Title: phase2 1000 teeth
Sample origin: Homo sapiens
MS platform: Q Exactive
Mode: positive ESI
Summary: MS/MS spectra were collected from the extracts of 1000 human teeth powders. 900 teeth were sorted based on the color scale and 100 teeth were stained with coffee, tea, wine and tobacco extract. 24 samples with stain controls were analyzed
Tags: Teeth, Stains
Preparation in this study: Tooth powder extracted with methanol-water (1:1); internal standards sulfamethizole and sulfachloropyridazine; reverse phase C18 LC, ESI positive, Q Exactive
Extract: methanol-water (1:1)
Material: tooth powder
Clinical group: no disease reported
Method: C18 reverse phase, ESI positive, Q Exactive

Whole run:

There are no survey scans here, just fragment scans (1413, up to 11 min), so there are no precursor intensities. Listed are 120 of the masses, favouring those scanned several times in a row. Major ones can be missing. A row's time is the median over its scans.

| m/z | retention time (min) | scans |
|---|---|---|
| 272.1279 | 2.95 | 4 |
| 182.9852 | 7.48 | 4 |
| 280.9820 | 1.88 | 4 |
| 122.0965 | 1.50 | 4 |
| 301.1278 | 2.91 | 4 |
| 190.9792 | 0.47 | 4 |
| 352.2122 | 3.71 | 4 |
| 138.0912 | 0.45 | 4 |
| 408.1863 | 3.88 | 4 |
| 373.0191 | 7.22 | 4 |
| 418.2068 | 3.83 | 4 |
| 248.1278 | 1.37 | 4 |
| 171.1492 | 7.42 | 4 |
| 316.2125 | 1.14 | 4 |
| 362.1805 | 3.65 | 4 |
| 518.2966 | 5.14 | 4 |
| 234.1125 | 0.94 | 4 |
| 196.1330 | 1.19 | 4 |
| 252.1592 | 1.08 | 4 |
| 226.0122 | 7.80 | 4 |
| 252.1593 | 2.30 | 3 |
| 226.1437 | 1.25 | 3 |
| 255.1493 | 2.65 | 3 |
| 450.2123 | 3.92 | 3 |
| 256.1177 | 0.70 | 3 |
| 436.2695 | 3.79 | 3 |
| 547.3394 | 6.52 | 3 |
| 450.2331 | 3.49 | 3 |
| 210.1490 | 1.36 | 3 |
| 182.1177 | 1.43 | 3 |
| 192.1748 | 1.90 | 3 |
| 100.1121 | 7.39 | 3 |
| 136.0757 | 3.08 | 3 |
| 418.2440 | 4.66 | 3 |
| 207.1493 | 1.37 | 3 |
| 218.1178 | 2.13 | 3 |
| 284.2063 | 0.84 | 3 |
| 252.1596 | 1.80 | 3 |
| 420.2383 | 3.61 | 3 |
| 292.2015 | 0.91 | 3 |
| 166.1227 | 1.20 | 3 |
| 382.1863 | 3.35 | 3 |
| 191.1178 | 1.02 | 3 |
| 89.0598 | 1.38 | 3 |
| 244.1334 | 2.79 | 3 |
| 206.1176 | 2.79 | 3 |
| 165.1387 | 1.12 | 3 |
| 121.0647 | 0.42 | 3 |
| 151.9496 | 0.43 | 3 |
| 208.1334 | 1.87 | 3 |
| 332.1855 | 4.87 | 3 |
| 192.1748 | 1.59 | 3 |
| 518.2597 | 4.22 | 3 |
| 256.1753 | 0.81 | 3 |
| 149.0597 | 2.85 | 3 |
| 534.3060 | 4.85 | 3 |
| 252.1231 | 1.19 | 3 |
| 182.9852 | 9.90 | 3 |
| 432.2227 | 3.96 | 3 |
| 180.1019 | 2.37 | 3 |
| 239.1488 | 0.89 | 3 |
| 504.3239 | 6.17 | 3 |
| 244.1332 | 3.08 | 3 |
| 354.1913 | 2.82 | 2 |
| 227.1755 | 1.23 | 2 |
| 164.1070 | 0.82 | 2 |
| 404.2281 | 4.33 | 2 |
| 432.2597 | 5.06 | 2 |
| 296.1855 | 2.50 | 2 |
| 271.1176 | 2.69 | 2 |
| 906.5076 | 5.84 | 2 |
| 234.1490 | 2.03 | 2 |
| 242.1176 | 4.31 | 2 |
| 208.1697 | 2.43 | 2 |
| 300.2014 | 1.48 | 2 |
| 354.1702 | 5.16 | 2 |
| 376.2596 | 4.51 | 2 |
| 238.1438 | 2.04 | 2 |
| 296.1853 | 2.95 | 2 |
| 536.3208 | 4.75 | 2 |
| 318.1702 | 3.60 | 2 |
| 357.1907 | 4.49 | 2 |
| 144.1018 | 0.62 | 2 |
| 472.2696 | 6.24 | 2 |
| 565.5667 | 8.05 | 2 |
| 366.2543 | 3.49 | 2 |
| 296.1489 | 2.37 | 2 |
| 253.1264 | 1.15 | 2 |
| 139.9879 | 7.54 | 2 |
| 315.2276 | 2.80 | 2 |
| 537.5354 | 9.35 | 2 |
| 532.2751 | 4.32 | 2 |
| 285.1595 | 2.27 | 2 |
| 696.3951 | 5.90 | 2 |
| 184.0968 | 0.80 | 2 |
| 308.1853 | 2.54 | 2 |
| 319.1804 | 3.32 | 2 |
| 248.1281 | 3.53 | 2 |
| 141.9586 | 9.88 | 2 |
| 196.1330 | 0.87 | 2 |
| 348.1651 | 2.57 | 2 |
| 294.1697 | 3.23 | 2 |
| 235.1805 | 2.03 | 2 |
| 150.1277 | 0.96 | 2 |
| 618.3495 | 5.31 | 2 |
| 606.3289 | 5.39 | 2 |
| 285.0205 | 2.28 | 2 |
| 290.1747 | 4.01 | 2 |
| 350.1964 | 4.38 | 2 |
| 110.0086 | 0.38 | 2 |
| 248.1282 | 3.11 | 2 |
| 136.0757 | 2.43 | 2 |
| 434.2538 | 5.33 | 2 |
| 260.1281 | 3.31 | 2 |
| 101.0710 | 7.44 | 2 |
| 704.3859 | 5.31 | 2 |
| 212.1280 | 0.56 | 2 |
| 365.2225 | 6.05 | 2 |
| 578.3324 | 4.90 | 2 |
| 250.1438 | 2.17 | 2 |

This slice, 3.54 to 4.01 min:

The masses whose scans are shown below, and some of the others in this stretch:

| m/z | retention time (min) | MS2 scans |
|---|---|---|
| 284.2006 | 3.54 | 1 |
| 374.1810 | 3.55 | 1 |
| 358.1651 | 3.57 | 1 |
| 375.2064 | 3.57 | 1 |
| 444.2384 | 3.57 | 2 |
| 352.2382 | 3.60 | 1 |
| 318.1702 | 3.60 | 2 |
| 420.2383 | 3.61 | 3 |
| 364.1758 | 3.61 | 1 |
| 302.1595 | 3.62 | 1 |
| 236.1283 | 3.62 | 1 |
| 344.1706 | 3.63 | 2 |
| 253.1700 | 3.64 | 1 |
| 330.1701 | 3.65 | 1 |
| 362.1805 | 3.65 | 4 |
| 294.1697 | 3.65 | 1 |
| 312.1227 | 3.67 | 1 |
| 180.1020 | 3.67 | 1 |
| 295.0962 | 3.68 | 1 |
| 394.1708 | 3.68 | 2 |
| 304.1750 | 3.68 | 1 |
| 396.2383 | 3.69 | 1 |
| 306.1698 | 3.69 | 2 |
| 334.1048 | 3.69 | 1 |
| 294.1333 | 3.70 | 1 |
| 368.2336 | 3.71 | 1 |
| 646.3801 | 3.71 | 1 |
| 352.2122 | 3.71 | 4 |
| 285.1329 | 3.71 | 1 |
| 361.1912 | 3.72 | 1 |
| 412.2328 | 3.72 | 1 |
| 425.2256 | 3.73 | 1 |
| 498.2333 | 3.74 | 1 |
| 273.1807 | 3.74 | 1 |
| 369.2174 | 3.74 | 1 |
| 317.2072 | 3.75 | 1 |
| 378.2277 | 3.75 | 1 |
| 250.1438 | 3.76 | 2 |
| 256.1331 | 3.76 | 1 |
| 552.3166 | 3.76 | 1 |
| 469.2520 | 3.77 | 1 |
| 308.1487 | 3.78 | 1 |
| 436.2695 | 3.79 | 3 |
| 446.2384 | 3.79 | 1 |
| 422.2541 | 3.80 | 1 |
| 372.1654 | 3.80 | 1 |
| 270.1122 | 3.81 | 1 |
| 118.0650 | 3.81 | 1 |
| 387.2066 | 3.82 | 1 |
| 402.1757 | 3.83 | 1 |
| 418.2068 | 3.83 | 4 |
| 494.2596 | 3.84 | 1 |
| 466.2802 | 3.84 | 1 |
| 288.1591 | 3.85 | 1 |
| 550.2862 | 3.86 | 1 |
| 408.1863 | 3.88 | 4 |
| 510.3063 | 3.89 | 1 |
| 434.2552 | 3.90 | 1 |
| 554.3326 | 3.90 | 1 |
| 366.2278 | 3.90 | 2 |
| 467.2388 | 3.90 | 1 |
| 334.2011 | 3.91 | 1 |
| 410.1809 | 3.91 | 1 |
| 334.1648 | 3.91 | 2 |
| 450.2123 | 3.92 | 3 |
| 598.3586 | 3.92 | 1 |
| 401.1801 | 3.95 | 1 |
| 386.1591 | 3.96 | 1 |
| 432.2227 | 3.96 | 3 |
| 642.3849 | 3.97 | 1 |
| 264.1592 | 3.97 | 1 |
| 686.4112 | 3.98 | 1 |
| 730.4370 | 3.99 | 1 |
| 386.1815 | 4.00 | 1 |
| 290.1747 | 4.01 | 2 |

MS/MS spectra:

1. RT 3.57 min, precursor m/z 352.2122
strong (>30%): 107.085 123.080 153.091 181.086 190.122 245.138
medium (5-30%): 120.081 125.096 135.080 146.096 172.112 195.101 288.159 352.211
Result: C19H30NO5+; most likely C19H29NO5 as [M+H]+. No structure assigned. Estimated probability 0.98.
Peaks:
  352.211 = C19H30NO5+ (precursor)
  288.159 = C17H22NO3+
  245.138 = C12H21O5+
  195.101 = C11H15O3+
  190.122 = C12H16NO+
  181.086 = C10H13O3+
  172.112 = C12H14N+
  153.091 = C9H13O2+
  146.096 = C10H12N+
  135.080 = C9H11O+
  125.096 = C8H13O+
  123.080 = C8H11O+
  120.081 = C8H10N+
  107.085 = C8H11+

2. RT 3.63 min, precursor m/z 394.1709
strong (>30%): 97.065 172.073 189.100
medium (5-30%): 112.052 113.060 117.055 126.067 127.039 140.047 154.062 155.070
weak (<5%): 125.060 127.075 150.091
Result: Ion formula probably C16H28NO10+. Estimated probability 0.82.
Peaks:
  155.070 = C8H11O3+
  150.091 = C9H12NO+
  140.047 = C7H8O3+•
  127.075 = C7H11O2+
  127.039 = C6H7O3+
  125.060 = C7H9O2+
  117.055 = C5H9O3+
  113.060 = C6H9O2+
  97.065 = C6H9O+

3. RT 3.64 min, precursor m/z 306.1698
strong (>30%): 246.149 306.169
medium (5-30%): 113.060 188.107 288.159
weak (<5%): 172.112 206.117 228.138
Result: The ion is C17H24NO4+. Estimated probability 0.99.
Peaks:
  306.169 = C17H24NO4+ (precursor)
  288.159 = C17H22NO3+ (loss of H2O)
  246.149 = C15H20NO2+ (loss of C2H4O2)
  188.107 = C12H14NO+
  172.112 = C12H14N+
  113.060 = C6H9O2+

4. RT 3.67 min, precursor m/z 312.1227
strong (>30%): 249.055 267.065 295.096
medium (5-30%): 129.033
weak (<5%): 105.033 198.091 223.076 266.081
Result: The ion is C18H18NO4+. Estimated probability 0.93.
Peaks:
  295.096 = C18H15O4+ (loss of NH3)
  267.065 = C16H11O4+ (loss of C2H7N)
  266.081 = C16H12NO3+ (loss of C2H6O)
  249.055 = C16H9O3+
  223.076 = C15H11O2+ (loss of C3H7NO2)
  129.033 = C9H5O+
  105.033 = C7H5O+

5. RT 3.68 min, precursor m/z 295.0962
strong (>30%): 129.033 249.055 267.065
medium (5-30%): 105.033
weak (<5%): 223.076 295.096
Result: C18H15O4+; most likely C18H14O4 as [M+H]+. No structure assigned. Estimated probability 0.98.
Peaks:
  295.096 = C18H15O4+ (precursor)
  267.065 = C16H11O4+ (loss of C2H4)
  249.055 = C16H9O3+ (loss of C2H6O)
  129.033 = C9H5O+
  105.033 = C7H5O+
Ranked candidates for C18H14O4 [M+H]+:
  ethyl 4-oxo-2-phenylchromene-3-carboxylate, CCOC(=O)c1c(-c2ccccc2)oc2ccccc2c1=O: 44%
  ethyl [2-(3-phenylprop-2-ynoyl)phenyl] carbonate, CCOC(=O)Oc1ccccc1C(=O)C#Cc1ccccc1: 5%
  none of these: 51%

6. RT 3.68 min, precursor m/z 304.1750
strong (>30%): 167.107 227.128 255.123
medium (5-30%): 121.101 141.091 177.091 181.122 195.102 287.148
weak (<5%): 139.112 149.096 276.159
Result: C14H26NO6+; most likely C14H22O6 as [M+NH4]+. No structure assigned. Estimated probability 1.00.
Peaks:
  287.148 = C14H23O6+ (loss of NH3)
  255.123 = C13H19O5+
  227.128 = C12H19O4+ (loss of C2H7NO2)
  195.102 = C11H15O3+
  181.122 = C11H17O2+
  177.091 = C11H13O2+
  167.107 = C10H15O2+
  141.091 = C8H13O2+
  139.112 = C9H15O+
  121.101 = C9H13+

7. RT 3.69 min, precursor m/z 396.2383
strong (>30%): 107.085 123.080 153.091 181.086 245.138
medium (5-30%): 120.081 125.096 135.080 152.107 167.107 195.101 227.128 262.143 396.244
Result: Ion formula probably C21H34NO6+. Estimated probability 0.90.
Peaks:
  262.143 = C15H20NO3+
  245.138 = C12H21O5+
  227.128 = C12H19O4+
  195.101 = C11H15O3+
  181.086 = C10H13O3+
  167.107 = C10H15O2+
  153.091 = C9H13O2+
  152.107 = C9H14NO+
  135.080 = C9H11O+
  125.096 = C8H13O+
  123.080 = C8H11O+
  120.081 = C8H10N+
  107.085 = C8H11+

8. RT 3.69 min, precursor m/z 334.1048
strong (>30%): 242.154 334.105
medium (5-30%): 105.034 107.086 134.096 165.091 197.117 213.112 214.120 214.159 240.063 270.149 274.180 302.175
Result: The ion is C18H17NNaO4+. This ion alone may not settle the call.

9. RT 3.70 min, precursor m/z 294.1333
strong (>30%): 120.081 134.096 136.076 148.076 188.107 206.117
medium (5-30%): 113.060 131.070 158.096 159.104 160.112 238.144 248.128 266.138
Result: C15H20NO5+; most likely C15H19NO5 as [M+H]+. No structure assigned. Estimated probability 0.92.
Peaks:
  266.138 = C14H20NO4+ (loss of CO)
  248.128 = C14H18NO3+ (loss of CH2O2)
  238.144 = C13H20NO3+ (loss of C2O2)
  206.117 = C12H16NO2+ (loss of C3H4O3)
  188.107 = C12H14NO+
  160.112 = C11H14N+
  158.096 = C11H12N+
  148.076 = C9H10NO+
  136.076 = C8H10NO+
  134.096 = C9H12N+
  131.070 = C6H11O3+
  120.081 = C8H10N+
  113.060 = C6H9O2+

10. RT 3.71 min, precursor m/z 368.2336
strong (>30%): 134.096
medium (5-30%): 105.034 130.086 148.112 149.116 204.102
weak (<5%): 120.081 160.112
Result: Tentative formulas, best first: C22H30N3O2+ 0.69. Top candidate: [M+H]+ of C22H29N3O2. Under C22H30N3O2+: assigned product ions: 204.102 C12H14NO2+, 148.112 C10H14N+, 134.096 C9H12N+, 130.086 C6H12NO2+, 120.081 C8H10N+, 105.034 C7H5O+. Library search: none.

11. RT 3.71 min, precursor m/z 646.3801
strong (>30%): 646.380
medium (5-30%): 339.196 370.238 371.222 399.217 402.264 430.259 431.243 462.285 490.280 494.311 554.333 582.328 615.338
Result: Losses from the precursor: CH5N to 615.338. No confident formula. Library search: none.

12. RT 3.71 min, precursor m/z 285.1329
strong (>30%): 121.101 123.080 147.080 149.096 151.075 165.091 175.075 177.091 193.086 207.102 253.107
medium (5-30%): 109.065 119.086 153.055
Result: The ion is C14H21O6+. Estimated probability 1.00.
Peaks:
  253.107 = C13H17O5+ (loss of CH4O)
  207.102 = C12H15O3+ (loss of C2H6O3)
  193.086 = C11H13O3+ (loss of C3H8O3)
  177.091 = C11H13O2+
  175.075 = C11H11O2+
  165.091 = C10H13O2+
  153.055 = C8H9O3+
  151.075 = C9H11O2+
  149.096 = C10H13O+
  147.080 = C10H11O+
  123.080 = C8H11O+
  121.101 = C9H13+
  119.086 = C9H11+
  109.065 = C7H9O+

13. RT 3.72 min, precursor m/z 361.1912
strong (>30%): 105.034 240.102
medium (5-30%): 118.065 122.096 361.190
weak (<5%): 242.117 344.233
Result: Ion formula probably C23H25N2O2+. Estimated probability 0.70.
Peaks:
  361.190 = C23H25N2O2+ (precursor)
  242.117 = C15H16NO2+
  240.102 = C15H14NO2+
  122.096 = C8H12N+
  118.065 = C8H8N+
  105.034 = C7H5O+

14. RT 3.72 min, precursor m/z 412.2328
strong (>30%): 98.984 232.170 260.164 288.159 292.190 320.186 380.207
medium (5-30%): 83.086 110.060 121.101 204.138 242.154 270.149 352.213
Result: Losses from the precursor: CH4O to 380.207, C2H4O2 to 352.213, C6H12O6 to 232.170. By mass alone: 121.101 C9H13+, 110.060 C6H8NO+, 83.086 C6H11+. No confident formula. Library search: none.

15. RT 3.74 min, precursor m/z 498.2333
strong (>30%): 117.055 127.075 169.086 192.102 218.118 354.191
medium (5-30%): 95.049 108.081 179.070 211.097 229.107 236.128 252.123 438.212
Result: Ion formula probably C24H36NO10+. Estimated probability 0.68.
Peaks:
  438.212 = C22H32NO8+ (loss of C2H4O2)
  354.191 = C18H28NO6+
  252.123 = C13H18NO4+
  236.128 = C13H18NO3+
  229.107 = C11H17O5+
  218.118 = C13H16NO2+
  211.097 = C11H15O4+
  192.102 = C11H14NO2+
  179.070 = C10H11O3+
  169.086 = C9H13O3+
  127.075 = C7H11O2+
  117.055 = C5H9O3+
  108.081 = C7H10N+
  95.049 = C6H7O+

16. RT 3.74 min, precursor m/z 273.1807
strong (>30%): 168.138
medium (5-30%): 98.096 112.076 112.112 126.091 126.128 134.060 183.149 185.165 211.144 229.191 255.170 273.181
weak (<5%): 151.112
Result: C13H25N2O4+; most likely C13H24N2O4 as [M+H]+. No structure assigned. Estimated probability 0.98.
Peaks:
  273.181 = C13H25N2O4+ (precursor)
  255.170 = C13H23N2O3+ (loss of H2O)
  229.191 = C12H25N2O2+ (loss of CO2)
  211.144 = C11H19N2O2+ (loss of C2H6O2)
  185.165 = C10H21N2O+ (loss of C3H4O3)
  183.149 = C10H19N2O+ (loss of C3H6O3)
  168.138 = C10H18NO+
  151.112 = C10H15O+
  134.060 = C8H8NO+
  126.128 = C8H16N+
  126.091 = C7H12NO+
  112.112 = C7H14N+
  112.076 = C6H10NO+
  98.096 = C6H12N+

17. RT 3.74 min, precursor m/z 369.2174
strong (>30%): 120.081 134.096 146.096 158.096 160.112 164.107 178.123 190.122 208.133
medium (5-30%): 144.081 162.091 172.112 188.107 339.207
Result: C22H29N2O3+; most likely C22H28N2O3 as [M+H]+. No structure assigned. Estimated probability 0.83.
Peaks:
  339.207 = C21H27N2O2+ (loss of CH2O)
  208.133 = C12H18NO2+
  190.122 = C12H16NO+
  188.107 = C12H14NO+
  178.123 = C11H16NO+
  172.112 = C12H14N+
  164.107 = C10H14NO+
  162.091 = C10H12NO+
  160.112 = C11H14N+
  158.096 = C11H12N+
  146.096 = C10H12N+
  144.081 = C10H10N+
  134.096 = C9H12N+
  120.081 = C8H10N+

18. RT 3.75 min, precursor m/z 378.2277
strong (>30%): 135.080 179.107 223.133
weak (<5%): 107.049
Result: The ion is C21H32NO5+. Estimated probability 1.00. Class: Benzene and substituted derivatives.
Peaks:
  223.133 = C13H19O3+
  179.107 = C11H15O2+
  135.080 = C9H11O+

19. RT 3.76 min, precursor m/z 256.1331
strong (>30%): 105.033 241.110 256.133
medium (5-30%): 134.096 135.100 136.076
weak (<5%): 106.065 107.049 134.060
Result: C16H18NO2+; most likely C16H17NO2 as [M+H]+. No structure assigned. Estimated probability 0.88.
Peaks:
  256.133 = C16H18NO2+ (precursor)
  241.110 = C15H15NO2+•
  136.076 = C8H10NO+
  134.096 = C9H12N+
  134.060 = C8H8NO+
  106.065 = C7H8N+
  105.033 = C7H5O+

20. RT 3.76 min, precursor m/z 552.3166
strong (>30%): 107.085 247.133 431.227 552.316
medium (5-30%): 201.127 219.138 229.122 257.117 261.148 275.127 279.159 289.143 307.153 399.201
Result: Ion formula probably C29H46NO9+. Estimated probability 0.82.
Peaks:
  552.316 = C29H46NO9+ (precursor)
  431.227 = C21H35O9+
  399.201 = C20H31O8+
  307.153 = C17H23O5+
  289.143 = C17H21O4+
  279.159 = C16H23O4+
  275.127 = C16H19O4+
  261.148 = C16H21O3+
  257.117 = C16H17O3+
  247.133 = C15H19O3+
  229.122 = C15H17O2+
  219.138 = C14H19O2+
  201.127 = C14H17O+
  107.085 = C8H11+

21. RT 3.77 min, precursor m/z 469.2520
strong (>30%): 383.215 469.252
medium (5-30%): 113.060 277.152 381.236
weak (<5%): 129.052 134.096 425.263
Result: C21H38N2NaO8+; most likely C21H38N2O8 as [M+Na]+. No structure assigned. Estimated probability 0.92.
Peaks:
  469.252 = C21H38N2NaO8+ (precursor)
  425.263 = C20H38N2NaO6+ (loss of CO2)
  383.215 = C17H32N2NaO6+ (loss of C4H6O2)
  381.236 = C18H34N2NaO5+ (loss of C3H4O3)
  277.152 = C13H22N2NaO3+
  129.052 = C4H10NaO3+
  113.060 = C6H9O2+

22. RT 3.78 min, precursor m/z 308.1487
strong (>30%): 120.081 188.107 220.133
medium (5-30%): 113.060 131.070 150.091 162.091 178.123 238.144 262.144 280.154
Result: C16H22NO5+; most likely C16H21NO5 as [M+H]+. No structure assigned. Estimated probability 0.99. Class: Benzene and substituted derivatives.
Peaks:
  280.154 = C15H22NO4+ (loss of CO)
  262.144 = C15H20NO3+ (loss of CH2O2)
  238.144 = C13H20NO3+ (loss of C3H2O2)
  220.133 = C13H18NO2+ (loss of C3H4O3)
  188.107 = C12H14NO+
  178.123 = C11H16NO+
  162.091 = C10H12NO+
  150.091 = C9H12NO+
  131.070 = C6H11O3+
  120.081 = C8H10N+
  113.060 = C6H9O2+

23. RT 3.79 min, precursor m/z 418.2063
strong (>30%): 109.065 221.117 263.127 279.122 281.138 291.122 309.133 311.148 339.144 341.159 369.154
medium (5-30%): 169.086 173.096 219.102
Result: C19H32NO9+; most likely C19H28O9 as [M+NH4]+. No structure assigned. Estimated probability 0.97.
Peaks:
  369.154 = C18H25O8+
  341.159 = C17H25O7+ (loss of C2H7NO2)
  339.144 = C17H23O7+
  311.148 = C16H23O6+
  309.133 = C16H21O6+
  291.122 = C16H19O5+
  281.138 = C15H21O5+
  221.117 = C13H17O3+
  219.102 = C13H15O3+
  173.096 = C12H13O+
  169.086 = C9H13O3+
  109.065 = C7H9O+

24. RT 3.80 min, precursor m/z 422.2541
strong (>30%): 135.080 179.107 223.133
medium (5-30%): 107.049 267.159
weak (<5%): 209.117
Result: The ion is C23H36NO6+. Estimated probability 1.00. Class: Benzene and substituted derivatives.
Peaks:
  267.159 = C15H23O4+
  223.133 = C13H19O3+
  209.117 = C12H17O3+
  179.107 = C11H15O2+
  135.080 = C9H11O+
  107.049 = C7H7O+

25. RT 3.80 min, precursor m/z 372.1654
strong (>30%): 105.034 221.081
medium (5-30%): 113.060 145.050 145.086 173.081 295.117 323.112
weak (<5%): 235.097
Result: Ion formula probably C17H26NO8+. Estimated probability 0.69.
Peaks:
  323.112 = C16H19O7+
  295.117 = C15H19O6+ (loss of C2H7NO2)
  221.081 = C12H13O4+
  173.081 = C8H13O4+
  145.086 = C7H13O3+
  145.050 = C6H9O4+
  113.060 = C6H9O2+
  105.034 = C7H5O+

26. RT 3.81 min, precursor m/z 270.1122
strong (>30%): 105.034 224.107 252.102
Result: C16H16NO3+; most likely C16H15NO3 as [M+H]+. No structure assigned. Estimated probability 0.88.
Peaks:
  252.102 = C16H14NO2+ (loss of H2O)
  224.107 = C15H14NO+ (loss of CH2O2)
  105.034 = C7H5O+
Ranked candidates for C16H15NO3 [M+H]+:
  NC(Cc1ccc(C(=O)c2ccccc2)cc1)C(=O)O: 17%
  N-Benzoyl-l-phenylalanine, O=C(NC(Cc1ccccc1)C(=O)O)c1ccccc1: 9%
  alpha-(4-methoxyphenyl)-6-methyl-2-pyridineacrylic acid, COc1ccc(C(=Cc2cccc(C)n2)C(=O)O)cc1: 5%
  none of these: 69%

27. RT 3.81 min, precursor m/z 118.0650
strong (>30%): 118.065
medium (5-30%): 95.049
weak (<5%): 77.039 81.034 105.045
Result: Ion formula probably C8H8N+.

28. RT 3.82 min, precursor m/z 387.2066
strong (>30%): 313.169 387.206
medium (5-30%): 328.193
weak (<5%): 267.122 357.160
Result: Tentative formulas, best first: C16H37O6P2+ 0.11. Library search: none.

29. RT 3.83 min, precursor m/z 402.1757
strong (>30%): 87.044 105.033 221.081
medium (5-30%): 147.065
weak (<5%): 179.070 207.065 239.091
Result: Ion formula probably C18H28NO9+. Estimated probability 0.59.
Peaks:
  239.091 = C12H15O5+
  221.081 = C12H13O4+
  147.065 = C6H11O4+
  105.033 = C7H5O+
  87.044 = C4H7O2+

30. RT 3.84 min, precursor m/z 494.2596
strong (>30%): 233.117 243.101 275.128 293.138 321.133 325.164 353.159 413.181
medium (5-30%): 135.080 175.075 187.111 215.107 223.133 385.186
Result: By mass alone: 135.080 C9H11O+. No confident formula. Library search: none.

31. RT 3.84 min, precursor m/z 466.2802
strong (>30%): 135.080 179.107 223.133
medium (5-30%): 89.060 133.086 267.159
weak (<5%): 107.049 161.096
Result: The ion is C25H40NO7+. Estimated probability 1.00.
Peaks:
  267.159 = C15H23O4+
  223.133 = C13H19O3+
  179.107 = C11H15O2+
  161.096 = C11H13O+
  135.080 = C9H11O+
  107.049 = C7H7O+

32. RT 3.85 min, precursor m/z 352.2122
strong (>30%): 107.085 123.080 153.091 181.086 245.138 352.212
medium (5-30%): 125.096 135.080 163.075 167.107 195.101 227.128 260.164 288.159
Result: C19H30NO5+; most likely C19H29NO5 as [M+H]+. No structure assigned. Estimated probability 0.98.
Peaks:
  352.212 = C19H30NO5+ (precursor)
  288.159 = C17H22NO3+
  260.164 = C16H22NO2+ (loss of C3H8O3)
  245.138 = C12H21O5+
  227.128 = C12H19O4+
  195.101 = C11H15O3+
  181.086 = C10H13O3+
  167.107 = C10H15O2+
  163.075 = C10H11O2+
  153.091 = C9H13O2+
  135.080 = C9H11O+
  125.096 = C8H13O+
  123.080 = C8H11O+
  107.085 = C8H11+

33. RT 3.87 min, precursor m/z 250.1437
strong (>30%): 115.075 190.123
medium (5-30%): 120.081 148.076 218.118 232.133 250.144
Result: The ion is C14H20NO3+. Estimated probability 0.99.
Peaks:
  250.144 = C14H20NO3+ (precursor)
  232.133 = C14H18NO2+ (loss of H2O)
  218.118 = C13H16NO2+ (loss of CH4O)
  190.123 = C12H16NO+ (loss of C2H4O2)
  148.076 = C9H10NO+
  120.081 = C8H10N+
  115.075 = C6H11O2+

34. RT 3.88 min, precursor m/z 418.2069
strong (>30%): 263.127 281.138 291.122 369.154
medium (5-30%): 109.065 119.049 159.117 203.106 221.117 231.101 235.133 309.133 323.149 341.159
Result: C19H32NO9+; most likely C19H28O9 as [M+NH4]+. No structure assigned. Estimated probability 0.97.
Peaks:
  369.154 = C18H25O8+
  341.159 = C17H25O7+ (loss of C2H7NO2)
  323.149 = C17H23O6+
  309.133 = C16H21O6+
  291.122 = C16H19O5+
  281.138 = C15H21O5+
  235.133 = C14H19O3+
  221.117 = C13H17O3+
  203.106 = C13H15O2+
  159.117 = C12H15+
  119.049 = C8H7O+
  109.065 = C7H9O+

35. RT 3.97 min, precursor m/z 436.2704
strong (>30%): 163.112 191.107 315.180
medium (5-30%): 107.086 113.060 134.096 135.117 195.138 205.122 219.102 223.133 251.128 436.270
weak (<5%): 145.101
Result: The ion is C24H38NO6+. Estimated probability 0.97.
Peaks:
  436.270 = C24H38NO6+ (precursor)
  315.180 = C16H27O6+
  251.128 = C14H19O4+
  223.133 = C13H19O3+
  219.102 = C13H15O3+
  205.122 = C13H17O2+
  195.138 = C12H19O2+
  191.107 = C12H15O2+
  163.112 = C11H15O+
  145.101 = C11H13+
  135.117 = C10H15+
  134.096 = C9H12N+
  113.060 = C6H9O2+
  107.086 = C8H11+

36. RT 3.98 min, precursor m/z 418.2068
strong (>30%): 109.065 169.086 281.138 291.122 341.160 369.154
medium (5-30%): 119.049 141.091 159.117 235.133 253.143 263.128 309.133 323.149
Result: C19H32NO9+; most likely C19H28O9 as [M+NH4]+. No structure assigned. Estimated probability 0.95.
Peaks:
  369.154 = C18H25O8+
  341.160 = C17H25O7+ (loss of C2H7NO2)
  323.149 = C17H23O6+
  309.133 = C16H21O6+
  291.122 = C16H19O5+
  281.138 = C15H21O5+
  253.143 = C14H21O4+
  235.133 = C14H19O3+
  169.086 = C9H13O3+
  159.117 = C12H15+
  141.091 = C8H13O2+
  119.049 = C8H7O+
  109.065 = C7H9O+

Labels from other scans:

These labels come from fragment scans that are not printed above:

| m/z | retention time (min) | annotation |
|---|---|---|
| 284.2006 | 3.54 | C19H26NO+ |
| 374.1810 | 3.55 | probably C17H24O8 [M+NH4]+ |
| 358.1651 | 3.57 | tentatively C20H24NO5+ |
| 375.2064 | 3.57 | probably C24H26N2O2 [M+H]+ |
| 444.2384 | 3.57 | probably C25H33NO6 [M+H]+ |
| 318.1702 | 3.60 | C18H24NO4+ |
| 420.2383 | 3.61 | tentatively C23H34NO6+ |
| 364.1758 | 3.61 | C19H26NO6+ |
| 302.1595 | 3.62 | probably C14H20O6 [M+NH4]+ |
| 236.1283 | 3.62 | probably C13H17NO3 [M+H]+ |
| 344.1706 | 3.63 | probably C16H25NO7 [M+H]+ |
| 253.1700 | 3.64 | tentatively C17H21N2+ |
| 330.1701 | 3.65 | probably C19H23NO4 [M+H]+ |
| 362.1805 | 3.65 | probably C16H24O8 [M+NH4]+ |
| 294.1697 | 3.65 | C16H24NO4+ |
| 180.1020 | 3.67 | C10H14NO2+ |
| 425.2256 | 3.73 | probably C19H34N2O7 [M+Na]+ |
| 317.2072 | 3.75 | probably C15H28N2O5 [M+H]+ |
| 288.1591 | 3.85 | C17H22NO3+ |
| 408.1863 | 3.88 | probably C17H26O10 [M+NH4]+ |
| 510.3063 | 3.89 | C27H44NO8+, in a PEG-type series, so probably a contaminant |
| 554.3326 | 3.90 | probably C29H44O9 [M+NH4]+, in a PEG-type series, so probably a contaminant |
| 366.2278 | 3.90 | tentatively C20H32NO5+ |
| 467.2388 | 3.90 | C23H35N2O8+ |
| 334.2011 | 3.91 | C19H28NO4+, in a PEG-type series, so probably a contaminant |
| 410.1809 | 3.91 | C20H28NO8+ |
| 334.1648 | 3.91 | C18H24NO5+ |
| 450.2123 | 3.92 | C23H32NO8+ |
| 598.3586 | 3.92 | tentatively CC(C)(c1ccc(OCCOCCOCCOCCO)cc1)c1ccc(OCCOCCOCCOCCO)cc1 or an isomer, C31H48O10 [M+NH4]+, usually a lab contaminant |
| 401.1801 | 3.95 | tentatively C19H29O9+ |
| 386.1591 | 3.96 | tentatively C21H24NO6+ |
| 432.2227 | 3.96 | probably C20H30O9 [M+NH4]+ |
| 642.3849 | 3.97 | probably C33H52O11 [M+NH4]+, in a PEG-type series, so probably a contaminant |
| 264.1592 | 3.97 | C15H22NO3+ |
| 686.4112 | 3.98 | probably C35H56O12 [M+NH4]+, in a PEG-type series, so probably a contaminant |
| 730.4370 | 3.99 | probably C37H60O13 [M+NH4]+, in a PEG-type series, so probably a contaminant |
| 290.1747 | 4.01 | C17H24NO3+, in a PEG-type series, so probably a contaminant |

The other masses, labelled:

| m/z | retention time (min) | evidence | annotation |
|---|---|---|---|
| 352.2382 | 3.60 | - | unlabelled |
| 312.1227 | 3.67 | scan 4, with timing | probably [M+NH4]+ of the molecule that gives 295.0962 (C18H14O4) |
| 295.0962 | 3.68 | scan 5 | probably C18H14O4 [M+H]+ |
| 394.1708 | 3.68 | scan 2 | tentatively C16H28NO10+ |
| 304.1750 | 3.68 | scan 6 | probably C14H22O6 [M+NH4]+ |
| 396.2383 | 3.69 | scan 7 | tentatively C21H34NO6+ |
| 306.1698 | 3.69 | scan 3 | C17H24NO4+ |
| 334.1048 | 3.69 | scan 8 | probably C18H17NNaO4+ |
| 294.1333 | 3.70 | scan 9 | probably C15H19NO5 [M+H]+ |
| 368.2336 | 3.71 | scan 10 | unlabelled |
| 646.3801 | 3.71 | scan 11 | unlabelled |
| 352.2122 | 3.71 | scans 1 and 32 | probably C19H29NO5 [M+H]+ |
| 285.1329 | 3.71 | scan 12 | C14H21O6+ |
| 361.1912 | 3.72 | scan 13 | tentatively C23H25N2O2+ |
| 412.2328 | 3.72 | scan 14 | unlabelled |
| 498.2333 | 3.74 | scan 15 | tentatively C24H36NO10+ |
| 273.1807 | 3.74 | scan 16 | probably C13H24N2O4 [M+H]+ |
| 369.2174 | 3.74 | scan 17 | probably C22H28N2O3 [M+H]+ |
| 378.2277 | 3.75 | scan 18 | C21H32NO5+, in a PEG-type series, so probably a contaminant |
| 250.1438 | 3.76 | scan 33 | C14H20NO3+ |
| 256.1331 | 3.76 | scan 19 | probably C16H17NO2 [M+H]+ |
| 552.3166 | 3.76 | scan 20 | tentatively C29H46NO9+ |
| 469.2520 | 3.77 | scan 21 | probably C21H38N2O8 [M+Na]+ |
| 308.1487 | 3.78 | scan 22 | probably C16H21NO5 [M+H]+ |
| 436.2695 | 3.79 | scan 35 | C24H38NO6+ |
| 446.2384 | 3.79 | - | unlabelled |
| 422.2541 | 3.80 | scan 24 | C23H36NO6+, in a PEG-type series, so probably a contaminant |
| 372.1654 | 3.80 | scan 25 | tentatively C17H26NO8+ |
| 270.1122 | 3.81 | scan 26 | probably C16H15NO3 [M+H]+ |
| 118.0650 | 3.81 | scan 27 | tentatively C8H8N+ |
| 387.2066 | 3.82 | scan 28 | unlabelled |
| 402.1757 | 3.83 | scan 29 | tentatively C18H28NO9+ |
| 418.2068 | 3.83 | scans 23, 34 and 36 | probably C19H28O9 [M+NH4]+ |
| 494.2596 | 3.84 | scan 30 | unlabelled |
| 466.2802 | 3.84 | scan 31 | C25H40NO7+, in a PEG-type series, so probably a contaminant |
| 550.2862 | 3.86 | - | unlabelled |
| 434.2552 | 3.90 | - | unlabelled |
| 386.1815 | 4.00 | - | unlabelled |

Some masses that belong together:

- At 3.68 min, 2 masses probably come from one molecule, C18H14O4: 295.0962 [M+H]+ and 312.1227 [M+NH4]+.